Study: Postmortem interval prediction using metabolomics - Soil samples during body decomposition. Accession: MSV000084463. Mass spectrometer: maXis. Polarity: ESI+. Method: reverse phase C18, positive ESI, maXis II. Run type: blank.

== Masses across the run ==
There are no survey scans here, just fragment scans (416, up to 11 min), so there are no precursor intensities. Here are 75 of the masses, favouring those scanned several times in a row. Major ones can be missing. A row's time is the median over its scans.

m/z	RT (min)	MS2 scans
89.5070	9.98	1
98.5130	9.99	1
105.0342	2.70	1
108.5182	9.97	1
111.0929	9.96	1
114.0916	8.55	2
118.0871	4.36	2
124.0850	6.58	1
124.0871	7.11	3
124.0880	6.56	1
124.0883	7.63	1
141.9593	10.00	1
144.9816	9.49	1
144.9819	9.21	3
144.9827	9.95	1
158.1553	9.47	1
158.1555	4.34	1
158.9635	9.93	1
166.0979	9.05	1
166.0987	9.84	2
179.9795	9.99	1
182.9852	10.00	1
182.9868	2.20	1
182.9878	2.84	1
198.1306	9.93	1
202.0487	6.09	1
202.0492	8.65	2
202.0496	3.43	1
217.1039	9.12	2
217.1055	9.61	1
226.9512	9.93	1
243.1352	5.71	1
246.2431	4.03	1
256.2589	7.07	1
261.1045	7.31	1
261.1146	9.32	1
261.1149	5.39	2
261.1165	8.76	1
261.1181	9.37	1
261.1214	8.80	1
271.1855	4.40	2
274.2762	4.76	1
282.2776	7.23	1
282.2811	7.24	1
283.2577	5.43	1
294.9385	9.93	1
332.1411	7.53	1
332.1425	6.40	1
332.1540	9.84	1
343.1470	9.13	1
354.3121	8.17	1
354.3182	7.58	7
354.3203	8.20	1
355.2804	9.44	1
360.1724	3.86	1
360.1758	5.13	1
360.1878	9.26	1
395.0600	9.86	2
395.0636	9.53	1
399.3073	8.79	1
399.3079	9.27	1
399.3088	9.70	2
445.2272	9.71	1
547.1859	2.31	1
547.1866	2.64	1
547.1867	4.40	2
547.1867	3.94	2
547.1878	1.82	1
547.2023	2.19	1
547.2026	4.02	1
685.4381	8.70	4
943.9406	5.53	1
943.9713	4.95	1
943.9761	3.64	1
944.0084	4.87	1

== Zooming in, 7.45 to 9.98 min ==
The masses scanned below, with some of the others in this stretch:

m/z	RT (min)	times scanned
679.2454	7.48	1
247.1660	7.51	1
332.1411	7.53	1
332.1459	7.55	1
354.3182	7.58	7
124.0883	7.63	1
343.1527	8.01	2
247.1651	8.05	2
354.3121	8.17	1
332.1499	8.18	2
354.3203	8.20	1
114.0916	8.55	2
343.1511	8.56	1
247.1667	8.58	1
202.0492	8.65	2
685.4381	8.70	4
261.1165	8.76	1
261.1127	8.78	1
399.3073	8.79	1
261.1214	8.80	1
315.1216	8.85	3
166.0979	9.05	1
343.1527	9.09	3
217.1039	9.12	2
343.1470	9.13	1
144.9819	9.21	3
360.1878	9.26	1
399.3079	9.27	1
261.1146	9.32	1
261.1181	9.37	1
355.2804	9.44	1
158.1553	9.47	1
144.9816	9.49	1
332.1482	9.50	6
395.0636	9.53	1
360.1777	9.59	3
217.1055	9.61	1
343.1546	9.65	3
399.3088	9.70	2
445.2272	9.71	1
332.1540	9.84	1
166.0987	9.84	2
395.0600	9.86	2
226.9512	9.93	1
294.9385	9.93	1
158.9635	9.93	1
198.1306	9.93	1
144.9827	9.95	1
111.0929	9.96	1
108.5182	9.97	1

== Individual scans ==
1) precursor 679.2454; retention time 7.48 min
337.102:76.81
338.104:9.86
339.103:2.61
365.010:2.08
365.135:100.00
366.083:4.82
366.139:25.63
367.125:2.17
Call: No formula scored well. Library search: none.

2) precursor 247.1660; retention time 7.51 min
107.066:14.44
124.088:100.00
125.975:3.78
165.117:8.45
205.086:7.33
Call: The ion is C12H19N6+. This scan alone may not settle the call. Confidence 0.93.
Peak formulas, by exact mass: 124.088 = C6H10N3+

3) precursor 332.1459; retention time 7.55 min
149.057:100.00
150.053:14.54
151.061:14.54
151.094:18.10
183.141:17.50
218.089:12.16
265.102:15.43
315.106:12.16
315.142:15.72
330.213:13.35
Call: The ion is C18H22NO5+. This scan alone may not settle the call. Much of the strong signal is not assigned to this ion.

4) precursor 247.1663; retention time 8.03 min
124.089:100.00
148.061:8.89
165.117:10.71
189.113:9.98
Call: Ion formula probably C16H23O2+. This scan alone may not settle the call. Confidence 0.75.

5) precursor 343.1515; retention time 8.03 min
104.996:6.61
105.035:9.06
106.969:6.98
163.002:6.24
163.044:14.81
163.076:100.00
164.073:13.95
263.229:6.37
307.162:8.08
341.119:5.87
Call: Tentatively Di(propylene glycol) dibenzoate, CC(COCC(C)OC(=O)c1ccccc1)OC(=O)c1ccccc1 (C20H22O5, [M+H]+). This scan alone may not settle the call. Confidence 0.67.
Ranked candidates for C20H22O5 [M+H]+: Di(propylene glycol) dibenzoate, CC(COCC(C)OC(=O)c1ccccc1)OC(=O)c1ccccc1, p=67% | 3-(2-benzoyloxypropoxy)propyl benzoate, CC(COCCCOC(=O)c1ccccc1)OC(=O)c1ccccc1, p=3% | 2-(2-benzoyloxypropoxy)propyl benzoate, CC(COC(=O)c1ccccc1)OCC(C)OC(=O)c1ccccc1, p=3% | something else, p=27%
Peak formulas, by exact mass: 105.035 = C7H5O+ | 163.076 = C10H11O2+

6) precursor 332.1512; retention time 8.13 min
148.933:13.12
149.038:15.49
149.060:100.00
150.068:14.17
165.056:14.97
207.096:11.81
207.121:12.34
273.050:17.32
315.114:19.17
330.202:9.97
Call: Ion C18H22NO5+, likely [M+NH4]+ of C18H18O5; structure open. Confidence 0.71.
Ranked candidates for C18H18O5 [M+NH4]+: Diethylene glycol dibenzoate, O=C(OCCOCCOC(=O)c1ccccc1)c1ccccc1, p=37% | something else, p=63%
Peak formulas, by exact mass: 149.060 = C9H9O2+ | 165.056 = C9H9O3+

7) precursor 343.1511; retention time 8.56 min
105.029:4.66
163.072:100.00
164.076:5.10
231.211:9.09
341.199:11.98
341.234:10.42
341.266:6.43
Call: The ion is C20H23O5+. This scan alone may not settle the call. Much of the strong signal is not assigned to this ion.

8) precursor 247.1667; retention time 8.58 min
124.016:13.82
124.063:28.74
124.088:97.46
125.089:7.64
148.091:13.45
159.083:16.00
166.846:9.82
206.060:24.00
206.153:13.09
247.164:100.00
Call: The ion is C12H19N6+. This scan alone may not settle the call. Confidence 0.93.
Peak formulas, by exact mass: 124.088 = C6H10N3+ | 247.164 = C12H19N6+ (precursor)

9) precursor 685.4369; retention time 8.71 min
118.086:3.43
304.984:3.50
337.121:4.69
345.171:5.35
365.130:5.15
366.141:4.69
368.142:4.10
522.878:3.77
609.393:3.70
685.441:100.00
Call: Ion formula probably C42H63NaO4P+. This ion alone may not settle the call.

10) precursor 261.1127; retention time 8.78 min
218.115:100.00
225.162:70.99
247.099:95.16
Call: Ion formula probably C15H17O4+. This scan alone may not settle the call.

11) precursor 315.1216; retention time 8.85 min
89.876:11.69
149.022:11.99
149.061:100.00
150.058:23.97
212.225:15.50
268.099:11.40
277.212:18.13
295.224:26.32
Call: Tentatively Diethylene glycol dibenzoate, O=C(OCCOCCOC(=O)c1ccccc1)c1ccccc1 (C18H18O5, [M+H]+). This scan alone may not settle the call. Confidence 0.67.
Ranked candidates for C18H18O5 [M+H]+: Diethylene glycol dibenzoate, O=C(OCCOCCOC(=O)c1ccccc1)c1ccccc1, p=67% | something else, p=33%
Peak formulas, by exact mass: 149.022 = C8H5O3+ | 149.061 = C9H9O2+

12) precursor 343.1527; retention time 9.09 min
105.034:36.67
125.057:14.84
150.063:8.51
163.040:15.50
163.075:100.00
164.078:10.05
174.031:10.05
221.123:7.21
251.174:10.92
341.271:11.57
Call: Tentatively Di(propylene glycol) dibenzoate, CC(COCC(C)OC(=O)c1ccccc1)OC(=O)c1ccccc1 (C20H22O5, [M+H]+). Confidence 0.57. Likely class: Benzene and substituted derivatives. This scan alone may not settle the call.
Ranked candidates for C20H22O5 [M+H]+: Di(propylene glycol) dibenzoate, CC(COCC(C)OC(=O)c1ccccc1)OC(=O)c1ccccc1, p=57% | 2-(2-benzoyloxypropoxy)propyl benzoate, CC(COC(=O)c1ccccc1)OCC(C)OC(=O)c1ccccc1, p=10% | 3-(3-benzoyloxypropoxy)propyl benzoate, O=C(OCCCOCCCOC(=O)c1ccccc1)c1ccccc1, p=9% | 2-(1-benzoyloxypropan-2-yloxy)propyl benzoate, CC(COC(=O)c1ccccc1)OC(C)COC(=O)c1ccccc1, p=8% | something else, p=16%
Peak formulas, by exact mass: 105.034 = C7H5O+ | 163.040 = C9H7O3+ | 163.075 = C10H11O2+

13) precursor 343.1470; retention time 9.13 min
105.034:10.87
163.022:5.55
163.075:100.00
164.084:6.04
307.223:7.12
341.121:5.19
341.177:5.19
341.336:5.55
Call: Ranked ion formulas (unconfirmed): C19H23N2O2S+, score 0.17. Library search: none.

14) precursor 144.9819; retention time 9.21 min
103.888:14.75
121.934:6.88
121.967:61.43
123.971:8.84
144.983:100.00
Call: The ion is C5H2N2NaS+. This scan alone may not settle the call.

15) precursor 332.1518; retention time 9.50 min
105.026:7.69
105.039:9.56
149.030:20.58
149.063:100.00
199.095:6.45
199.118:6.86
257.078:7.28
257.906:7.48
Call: Ion formula probably C18H22NO5+. This scan alone may not settle the call. Much of the strong signal is not assigned to this ion.

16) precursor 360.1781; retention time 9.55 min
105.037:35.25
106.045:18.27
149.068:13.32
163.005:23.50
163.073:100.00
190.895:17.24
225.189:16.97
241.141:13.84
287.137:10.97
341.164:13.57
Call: The ion is C20H26NO5+. This scan alone may not settle the call. Much of the strong signal is not assigned to this ion.

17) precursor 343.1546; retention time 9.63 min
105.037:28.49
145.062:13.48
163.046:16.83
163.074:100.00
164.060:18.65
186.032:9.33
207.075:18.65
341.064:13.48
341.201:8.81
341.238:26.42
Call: Likely Di(propylene glycol) dibenzoate, CC(COCC(C)OC(=O)c1ccccc1)OC(=O)c1ccccc1 (C20H22O5, [M+H]+). Much of the strong signal is not assigned to this ion.

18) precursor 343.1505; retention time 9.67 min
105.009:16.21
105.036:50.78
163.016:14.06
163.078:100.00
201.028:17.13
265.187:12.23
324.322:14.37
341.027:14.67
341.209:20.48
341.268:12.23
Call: Ion formula probably C20H23O5+. Much of the strong signal is not assigned to this ion.

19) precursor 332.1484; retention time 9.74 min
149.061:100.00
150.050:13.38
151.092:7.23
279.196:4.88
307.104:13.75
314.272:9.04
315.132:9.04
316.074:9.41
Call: Ion formula probably C18H22NO5+. Confidence 0.55.
Peak formulas, by exact mass: 149.061 = C9H9O2+

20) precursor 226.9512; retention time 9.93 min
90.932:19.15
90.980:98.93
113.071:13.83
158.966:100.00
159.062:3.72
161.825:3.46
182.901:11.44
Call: Reads as salt cluster ion. This scan alone may not settle the call. Confidence 0.95.

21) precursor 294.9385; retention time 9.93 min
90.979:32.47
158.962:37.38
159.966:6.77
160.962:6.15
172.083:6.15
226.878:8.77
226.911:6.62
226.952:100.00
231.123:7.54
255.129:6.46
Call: Reads as salt cluster ion. Confidence 0.80.

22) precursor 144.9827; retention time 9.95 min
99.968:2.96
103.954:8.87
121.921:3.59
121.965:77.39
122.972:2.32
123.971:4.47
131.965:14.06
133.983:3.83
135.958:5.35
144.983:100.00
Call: Reads as inorganic or metal-containing ion. Confidence 0.80.

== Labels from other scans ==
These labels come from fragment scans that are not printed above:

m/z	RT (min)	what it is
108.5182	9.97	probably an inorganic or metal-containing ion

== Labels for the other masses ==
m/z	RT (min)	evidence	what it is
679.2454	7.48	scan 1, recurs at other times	unknown (perhaps background, or a peak's tail)
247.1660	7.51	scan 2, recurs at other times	probably C12H19N6+ (perhaps background, or a peak's tail)
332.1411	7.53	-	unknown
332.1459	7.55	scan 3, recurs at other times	probably C18H22NO5+ (the spectrum may be mixed) (perhaps background, or a peak's tail)
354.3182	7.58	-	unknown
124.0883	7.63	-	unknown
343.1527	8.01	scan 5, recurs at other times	tentatively Di(propylene glycol) dibenzoate, C20H22O5 [M+H]+, usually a lab contaminant (perhaps background, or a peak's tail)
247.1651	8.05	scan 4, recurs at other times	tentatively C16H23O2+ (perhaps background, or a peak's tail)
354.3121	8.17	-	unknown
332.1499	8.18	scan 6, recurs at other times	probably C18H18O5 [M+NH4]+ (perhaps background, or a peak's tail)
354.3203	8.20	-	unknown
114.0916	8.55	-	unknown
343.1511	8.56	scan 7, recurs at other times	probably C20H23O5+ (the spectrum may be mixed) (perhaps background, or a peak's tail)
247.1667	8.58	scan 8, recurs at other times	probably C12H19N6+ (perhaps background, or a peak's tail)
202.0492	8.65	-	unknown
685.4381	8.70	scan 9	tentatively C42H63NaO4P+
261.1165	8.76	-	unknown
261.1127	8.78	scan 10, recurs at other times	tentatively C15H17O4+ (perhaps background, or a peak's tail)
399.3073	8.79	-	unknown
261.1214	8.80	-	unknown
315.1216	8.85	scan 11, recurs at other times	tentatively Diethylene glycol dibenzoate, C18H18O5 [M+H]+, usually a lab contaminant (perhaps background, or a peak's tail)
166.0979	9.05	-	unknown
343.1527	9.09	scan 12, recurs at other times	tentatively Di(propylene glycol) dibenzoate, C20H22O5 [M+H]+, usually a lab contaminant (perhaps background, or a peak's tail)
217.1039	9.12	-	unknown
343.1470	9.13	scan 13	unknown
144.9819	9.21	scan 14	probably C5H2N2NaS+
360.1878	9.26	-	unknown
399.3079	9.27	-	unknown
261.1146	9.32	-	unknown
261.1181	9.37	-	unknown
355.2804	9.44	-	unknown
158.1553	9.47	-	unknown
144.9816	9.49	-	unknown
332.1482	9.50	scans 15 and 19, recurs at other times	tentatively C18H22NO5+ (the spectrum may be mixed) (perhaps background, or a peak's tail)
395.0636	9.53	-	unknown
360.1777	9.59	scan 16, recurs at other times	probably C20H26NO5+ (the spectrum may be mixed) (perhaps background, or a peak's tail)
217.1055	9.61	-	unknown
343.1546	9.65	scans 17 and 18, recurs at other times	likely Di(propylene glycol) dibenzoate, C20H22O5 [M+H]+ (the spectrum may be mixed), usually a lab contaminant (perhaps background, or a peak's tail)
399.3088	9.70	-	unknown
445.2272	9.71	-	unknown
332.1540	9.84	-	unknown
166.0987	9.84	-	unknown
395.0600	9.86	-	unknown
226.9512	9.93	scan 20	probably a salt cluster ion
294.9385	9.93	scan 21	probably a salt cluster ion
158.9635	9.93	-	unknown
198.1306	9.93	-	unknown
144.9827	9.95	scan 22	probably an inorganic or metal-containing ion
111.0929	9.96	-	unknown